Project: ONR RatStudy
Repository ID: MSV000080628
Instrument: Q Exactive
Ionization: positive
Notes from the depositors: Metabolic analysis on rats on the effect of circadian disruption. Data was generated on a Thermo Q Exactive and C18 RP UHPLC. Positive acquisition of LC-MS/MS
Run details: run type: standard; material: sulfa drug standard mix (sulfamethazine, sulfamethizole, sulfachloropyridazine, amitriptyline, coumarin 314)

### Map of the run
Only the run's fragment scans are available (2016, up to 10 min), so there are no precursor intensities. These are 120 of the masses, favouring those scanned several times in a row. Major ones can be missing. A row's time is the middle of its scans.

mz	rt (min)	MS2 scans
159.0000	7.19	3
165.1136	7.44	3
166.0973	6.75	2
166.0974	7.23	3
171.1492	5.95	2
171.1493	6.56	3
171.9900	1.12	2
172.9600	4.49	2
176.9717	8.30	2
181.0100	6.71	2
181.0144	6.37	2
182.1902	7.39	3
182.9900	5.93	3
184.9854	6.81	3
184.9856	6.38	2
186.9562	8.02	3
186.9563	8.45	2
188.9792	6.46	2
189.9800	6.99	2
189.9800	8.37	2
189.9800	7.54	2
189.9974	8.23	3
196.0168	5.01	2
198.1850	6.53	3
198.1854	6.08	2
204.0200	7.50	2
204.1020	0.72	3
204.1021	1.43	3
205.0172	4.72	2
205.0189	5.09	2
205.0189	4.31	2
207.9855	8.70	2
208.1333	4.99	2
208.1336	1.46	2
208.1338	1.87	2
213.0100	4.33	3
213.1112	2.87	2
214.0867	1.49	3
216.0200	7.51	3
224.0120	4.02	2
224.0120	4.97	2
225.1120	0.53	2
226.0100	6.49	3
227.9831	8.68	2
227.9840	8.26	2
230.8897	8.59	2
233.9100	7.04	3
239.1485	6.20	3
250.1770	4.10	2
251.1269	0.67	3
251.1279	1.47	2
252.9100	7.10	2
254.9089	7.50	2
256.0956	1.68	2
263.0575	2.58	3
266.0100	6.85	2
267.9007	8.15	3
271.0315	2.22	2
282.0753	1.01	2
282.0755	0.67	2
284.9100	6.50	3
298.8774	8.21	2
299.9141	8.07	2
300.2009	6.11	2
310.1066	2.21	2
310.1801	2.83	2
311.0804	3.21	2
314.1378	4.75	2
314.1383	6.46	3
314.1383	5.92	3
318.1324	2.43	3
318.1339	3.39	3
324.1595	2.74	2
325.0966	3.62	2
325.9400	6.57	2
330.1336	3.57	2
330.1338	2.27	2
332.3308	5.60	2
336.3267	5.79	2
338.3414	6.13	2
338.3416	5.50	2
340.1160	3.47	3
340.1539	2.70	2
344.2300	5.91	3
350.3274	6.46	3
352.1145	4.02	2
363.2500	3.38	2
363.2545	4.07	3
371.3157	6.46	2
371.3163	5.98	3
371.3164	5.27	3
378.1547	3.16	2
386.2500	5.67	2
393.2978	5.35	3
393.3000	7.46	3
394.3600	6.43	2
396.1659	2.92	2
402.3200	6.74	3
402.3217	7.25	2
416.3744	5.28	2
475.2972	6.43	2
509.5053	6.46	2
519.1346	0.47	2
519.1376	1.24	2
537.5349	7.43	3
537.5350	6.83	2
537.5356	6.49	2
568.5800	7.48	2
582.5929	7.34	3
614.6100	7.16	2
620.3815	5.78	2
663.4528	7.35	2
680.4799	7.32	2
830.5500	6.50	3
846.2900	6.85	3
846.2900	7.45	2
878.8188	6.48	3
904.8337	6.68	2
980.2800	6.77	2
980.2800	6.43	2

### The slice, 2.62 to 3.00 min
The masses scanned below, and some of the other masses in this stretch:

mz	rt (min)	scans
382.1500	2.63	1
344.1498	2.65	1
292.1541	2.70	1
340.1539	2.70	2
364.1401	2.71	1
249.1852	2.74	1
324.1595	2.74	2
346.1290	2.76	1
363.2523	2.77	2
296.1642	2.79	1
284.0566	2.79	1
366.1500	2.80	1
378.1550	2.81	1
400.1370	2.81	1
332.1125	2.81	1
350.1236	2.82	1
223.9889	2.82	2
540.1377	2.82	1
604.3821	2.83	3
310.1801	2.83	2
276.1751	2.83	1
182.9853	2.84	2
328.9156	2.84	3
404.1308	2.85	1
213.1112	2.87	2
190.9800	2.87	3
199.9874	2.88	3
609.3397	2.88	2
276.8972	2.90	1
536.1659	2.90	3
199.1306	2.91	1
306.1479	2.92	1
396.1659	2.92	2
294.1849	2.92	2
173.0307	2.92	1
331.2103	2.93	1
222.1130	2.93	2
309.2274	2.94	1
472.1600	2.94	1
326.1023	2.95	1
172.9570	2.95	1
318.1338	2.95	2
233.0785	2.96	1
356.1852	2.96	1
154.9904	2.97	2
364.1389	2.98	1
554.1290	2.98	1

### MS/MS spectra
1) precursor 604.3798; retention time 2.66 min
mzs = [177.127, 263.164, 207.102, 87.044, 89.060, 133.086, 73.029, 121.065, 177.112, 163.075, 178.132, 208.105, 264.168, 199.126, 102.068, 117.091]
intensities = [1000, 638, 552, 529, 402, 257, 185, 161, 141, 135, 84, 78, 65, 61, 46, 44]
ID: Likely Cc1cc(CCC(=O)OCCOCCOCCOC(=O)CCc2cc(C)c(O)c(C(C)(C)C)c2)cc(C(C)(C)C)c1O or a close isomer (C34H50O8, [M+NH4]+). Confidence 0.80.
Peak assignments: 263.164: C16H23O3+ | 207.102: C12H15O3+ | 177.127: C12H17O+ | 163.075: C10H11O2+ | 121.065: C8H9O+ | 117.091: C6H13O2+ | 87.044: C4H7O2+ | 73.029: C3H5O2+
Ranked candidates for C34H50O8 [M+NH4]+: Cc1cc(CCC(=O)OCCOCCOCCOC(=O)CCc2cc(C)c(O)c(C(C)(C)C)c2)cc(C(C)(C)C)c1O (0.26) | Cc1cc(O)c(C(C)(C)C)cc1CCC(=O)OCCOCCOCCOC(=O)CCc1cc(C(C)(C)C)c(O)cc1C (0.08) | CCCCc1cc(CCC(=O)OCCOCCOCCOC(=O)CCc2cc(C)c(O)c(CCCC)c2)cc(C)c1O (0.04) | Cc1cc(CCC(=O)OCCOCCOCCOC(=O)CCc2cc(C)c(O)c(CC(C)C)c2)cc(CC(C)C)c1O (0.04) | Cc1c(CCC(=O)OCCOCCOCCOC(=O)CCc2ccc(O)c(C(C)(C)C)c2C)ccc(O)c1C(C)(C)C (0.03) | something else (0.55)

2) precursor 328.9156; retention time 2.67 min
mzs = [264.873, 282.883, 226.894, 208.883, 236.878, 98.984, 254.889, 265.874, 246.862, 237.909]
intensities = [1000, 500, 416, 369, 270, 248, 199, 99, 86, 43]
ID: Reads as inorganic or metal-containing ion. Confidence 0.80.

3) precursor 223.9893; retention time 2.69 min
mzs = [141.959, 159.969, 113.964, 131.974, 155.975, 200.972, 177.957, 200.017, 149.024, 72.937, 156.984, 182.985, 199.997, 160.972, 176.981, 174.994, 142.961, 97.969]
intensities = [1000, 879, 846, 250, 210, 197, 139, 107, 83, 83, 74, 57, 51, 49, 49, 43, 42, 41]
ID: Reads as inorganic or metal-containing ion. Confidence 0.80.

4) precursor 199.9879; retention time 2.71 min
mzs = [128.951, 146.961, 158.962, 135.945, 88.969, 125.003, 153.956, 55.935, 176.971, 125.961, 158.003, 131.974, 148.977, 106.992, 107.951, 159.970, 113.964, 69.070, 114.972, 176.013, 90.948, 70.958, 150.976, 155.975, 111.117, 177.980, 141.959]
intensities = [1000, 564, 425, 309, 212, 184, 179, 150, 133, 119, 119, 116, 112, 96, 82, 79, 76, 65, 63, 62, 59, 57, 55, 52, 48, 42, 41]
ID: Reads as inorganic or metal-containing ion. Confidence 0.80.

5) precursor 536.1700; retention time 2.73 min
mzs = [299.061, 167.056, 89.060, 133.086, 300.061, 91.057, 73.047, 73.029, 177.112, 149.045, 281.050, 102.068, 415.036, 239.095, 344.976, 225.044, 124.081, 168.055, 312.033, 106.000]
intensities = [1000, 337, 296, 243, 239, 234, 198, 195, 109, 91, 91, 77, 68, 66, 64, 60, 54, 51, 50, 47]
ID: Reads as siloxane background ion. Confidence 0.95.

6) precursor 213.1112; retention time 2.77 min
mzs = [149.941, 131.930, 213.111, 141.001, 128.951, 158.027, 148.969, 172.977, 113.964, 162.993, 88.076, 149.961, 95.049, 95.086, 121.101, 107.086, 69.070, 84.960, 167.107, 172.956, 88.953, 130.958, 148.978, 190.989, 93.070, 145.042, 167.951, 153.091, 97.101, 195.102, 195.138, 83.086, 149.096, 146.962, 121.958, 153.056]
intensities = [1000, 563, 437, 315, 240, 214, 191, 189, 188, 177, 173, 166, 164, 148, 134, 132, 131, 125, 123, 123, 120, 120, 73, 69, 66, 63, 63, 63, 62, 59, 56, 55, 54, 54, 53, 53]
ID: Ion formula C11H17O4+; adduct and structure open. A better scan would help confirm this. Some main peaks are unassigned, so the spectrum may be mixed.

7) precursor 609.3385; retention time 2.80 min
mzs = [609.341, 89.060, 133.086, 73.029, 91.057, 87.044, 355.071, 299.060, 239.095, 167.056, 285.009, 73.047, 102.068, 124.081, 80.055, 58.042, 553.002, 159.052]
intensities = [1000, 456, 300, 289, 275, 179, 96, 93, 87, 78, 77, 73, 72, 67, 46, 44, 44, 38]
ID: [M+Na]+ of C34H50O8, probably Cc1cc(CCC(=O)OCCOCCOCCOC(=O)CCc2cc(C)c(O)c(C(C)(C)C)c2)cc(C(C)(C)C)c1O. This ion alone may not settle the call. Confidence 0.79.
Peak assignments: 609.341: C34H50NaO8+ (precursor) | 167.056: C5H11O6+ | 87.044: C4H7O2+ | 73.029: C3H5O2+

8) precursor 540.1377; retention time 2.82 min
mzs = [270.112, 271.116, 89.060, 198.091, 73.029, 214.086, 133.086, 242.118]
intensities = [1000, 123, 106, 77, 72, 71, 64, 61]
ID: By mass alone: 89.060 C4H9O2+, 73.029 C3H5O2+. Formula candidates: C23H26NO14+ 0.20.

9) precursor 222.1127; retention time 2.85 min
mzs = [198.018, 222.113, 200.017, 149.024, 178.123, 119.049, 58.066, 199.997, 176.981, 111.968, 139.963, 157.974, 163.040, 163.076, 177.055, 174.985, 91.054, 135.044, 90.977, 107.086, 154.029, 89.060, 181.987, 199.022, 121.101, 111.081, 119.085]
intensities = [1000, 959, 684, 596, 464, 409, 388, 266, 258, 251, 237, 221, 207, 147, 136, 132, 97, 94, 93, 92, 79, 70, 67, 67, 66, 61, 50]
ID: Best ion formula, uncertain: C12H16NO3+.

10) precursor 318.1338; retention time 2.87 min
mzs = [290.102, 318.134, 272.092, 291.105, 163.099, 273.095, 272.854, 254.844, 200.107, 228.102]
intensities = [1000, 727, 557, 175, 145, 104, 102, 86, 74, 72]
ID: C17H20NO5+; most likely C17H19NO5 as [M+H]+. No structure assigned. Confidence 0.87.
Peak assignments: 318.134: C17H20NO5+ (precursor) | 290.102: C15H16NO5+ | 272.092: C15H14NO4+ | 228.102: C14H14NO2+ | 200.107: C13H14NO+

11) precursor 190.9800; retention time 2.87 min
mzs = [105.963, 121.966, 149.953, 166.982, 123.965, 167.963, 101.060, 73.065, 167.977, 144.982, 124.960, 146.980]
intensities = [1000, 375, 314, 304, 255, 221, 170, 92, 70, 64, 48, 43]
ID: Reads as inorganic or metal-containing ion. Confidence 0.80.

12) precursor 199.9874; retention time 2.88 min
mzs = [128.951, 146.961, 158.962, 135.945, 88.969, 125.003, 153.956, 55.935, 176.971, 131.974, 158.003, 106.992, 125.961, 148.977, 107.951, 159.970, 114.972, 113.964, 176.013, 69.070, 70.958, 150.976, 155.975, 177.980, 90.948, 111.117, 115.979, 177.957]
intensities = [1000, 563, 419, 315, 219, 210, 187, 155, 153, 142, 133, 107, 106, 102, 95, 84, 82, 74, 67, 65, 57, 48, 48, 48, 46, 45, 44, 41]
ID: Reads as inorganic or metal-containing ion. Confidence 0.80.

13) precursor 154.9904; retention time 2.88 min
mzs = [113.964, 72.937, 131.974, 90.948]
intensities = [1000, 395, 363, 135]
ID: Reads as inorganic or metal-containing ion. Confidence 0.80.

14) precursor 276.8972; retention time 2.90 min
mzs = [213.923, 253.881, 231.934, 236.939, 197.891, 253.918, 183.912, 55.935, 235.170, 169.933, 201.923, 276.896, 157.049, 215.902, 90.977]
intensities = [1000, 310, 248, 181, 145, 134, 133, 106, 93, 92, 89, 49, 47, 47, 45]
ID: Reads as inorganic or metal-containing ion. Confidence 0.80.

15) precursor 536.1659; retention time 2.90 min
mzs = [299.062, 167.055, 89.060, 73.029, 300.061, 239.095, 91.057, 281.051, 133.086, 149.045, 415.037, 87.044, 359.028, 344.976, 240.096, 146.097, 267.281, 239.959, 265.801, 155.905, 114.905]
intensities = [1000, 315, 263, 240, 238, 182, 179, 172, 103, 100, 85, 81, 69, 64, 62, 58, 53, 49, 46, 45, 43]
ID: By mass alone: 146.097 C10H12N+, 89.060 C4H9O2+, 87.044 C4H7O2+, 73.029 C3H5O2+. Often a marker: 89.060 (polyethylene glycol unit); isomers are possible.

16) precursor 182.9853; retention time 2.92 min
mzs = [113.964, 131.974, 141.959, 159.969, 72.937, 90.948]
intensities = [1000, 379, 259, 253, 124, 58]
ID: Reads as inorganic or metal-containing ion. Confidence 0.80.

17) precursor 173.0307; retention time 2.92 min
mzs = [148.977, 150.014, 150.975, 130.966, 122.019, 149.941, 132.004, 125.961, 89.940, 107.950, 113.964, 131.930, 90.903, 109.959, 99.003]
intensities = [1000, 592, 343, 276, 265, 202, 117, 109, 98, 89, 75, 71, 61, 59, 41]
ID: Reads as inorganic or metal-containing ion. Confidence 0.80.

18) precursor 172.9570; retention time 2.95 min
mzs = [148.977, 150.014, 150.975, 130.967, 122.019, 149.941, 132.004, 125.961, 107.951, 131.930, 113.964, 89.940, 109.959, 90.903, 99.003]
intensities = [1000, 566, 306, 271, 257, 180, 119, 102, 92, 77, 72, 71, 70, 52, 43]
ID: Reads as inorganic or metal-containing ion. Confidence 0.80.

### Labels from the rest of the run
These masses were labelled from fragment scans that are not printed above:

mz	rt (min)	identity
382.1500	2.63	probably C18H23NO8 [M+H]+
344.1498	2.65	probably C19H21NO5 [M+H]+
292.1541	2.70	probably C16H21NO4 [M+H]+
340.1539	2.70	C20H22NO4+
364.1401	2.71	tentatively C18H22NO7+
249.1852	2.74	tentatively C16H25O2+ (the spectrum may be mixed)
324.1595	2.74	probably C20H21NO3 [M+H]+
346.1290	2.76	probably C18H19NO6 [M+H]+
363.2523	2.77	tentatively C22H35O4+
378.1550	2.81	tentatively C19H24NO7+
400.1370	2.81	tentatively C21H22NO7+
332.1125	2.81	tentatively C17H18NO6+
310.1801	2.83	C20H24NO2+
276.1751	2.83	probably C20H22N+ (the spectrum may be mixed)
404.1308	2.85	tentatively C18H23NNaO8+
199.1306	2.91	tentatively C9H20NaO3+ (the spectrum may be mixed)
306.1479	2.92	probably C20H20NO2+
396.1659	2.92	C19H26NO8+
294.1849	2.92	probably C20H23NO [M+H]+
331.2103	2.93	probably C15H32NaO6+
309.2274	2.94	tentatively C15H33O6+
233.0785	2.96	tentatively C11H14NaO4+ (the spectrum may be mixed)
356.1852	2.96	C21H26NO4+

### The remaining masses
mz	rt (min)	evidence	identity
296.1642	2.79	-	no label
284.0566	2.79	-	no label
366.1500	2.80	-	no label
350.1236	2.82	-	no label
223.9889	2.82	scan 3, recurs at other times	probably an inorganic or metal-containing ion (perhaps background, or a peak's tail)
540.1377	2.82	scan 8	no label
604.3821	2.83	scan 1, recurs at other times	likely Cc1cc(CCC(=O)OCCOCCOCCOC(=O)CCc2cc(C)c(O)c(C(C)(C)C)c2)cc(C(C)(C)C)c1O or an isomer, C34H50O8 [M+NH4]+, usually a lab contaminant (perhaps background, or a peak's tail)
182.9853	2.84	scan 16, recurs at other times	probably an inorganic or metal-containing ion (perhaps background, or a peak's tail)
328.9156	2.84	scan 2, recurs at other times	probably an inorganic or metal-containing ion (perhaps background, or a peak's tail)
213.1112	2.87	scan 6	probably C11H17O4+ (the spectrum may be mixed)
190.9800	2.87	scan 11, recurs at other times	probably an inorganic or metal-containing ion (perhaps background, or a peak's tail)
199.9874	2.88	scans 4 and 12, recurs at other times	probably an inorganic or metal-containing ion (perhaps background, or a peak's tail)
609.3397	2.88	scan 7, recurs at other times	likely Cc1cc(CCC(=O)OCCOCCOCCOC(=O)CCc2cc(C)c(O)c(C(C)(C)C)c2)cc(C(C)(C)C)c1O, C34H50O8 [M+Na]+, usually a lab contaminant (perhaps background, or a peak's tail)
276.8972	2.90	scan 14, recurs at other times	probably an inorganic or metal-containing ion (perhaps background, or a peak's tail)
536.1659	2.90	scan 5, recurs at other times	probably a siloxane background ion (perhaps background, or a peak's tail)
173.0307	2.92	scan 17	probably an inorganic or metal-containing ion
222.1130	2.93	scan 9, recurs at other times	tentatively C12H16NO3+ (perhaps background, or a peak's tail)
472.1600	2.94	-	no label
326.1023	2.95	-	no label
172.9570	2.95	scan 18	probably an inorganic or metal-containing ion
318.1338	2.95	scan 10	probably C17H19NO5 [M+H]+
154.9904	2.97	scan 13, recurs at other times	probably an inorganic or metal-containing ion (perhaps background, or a peak's tail)
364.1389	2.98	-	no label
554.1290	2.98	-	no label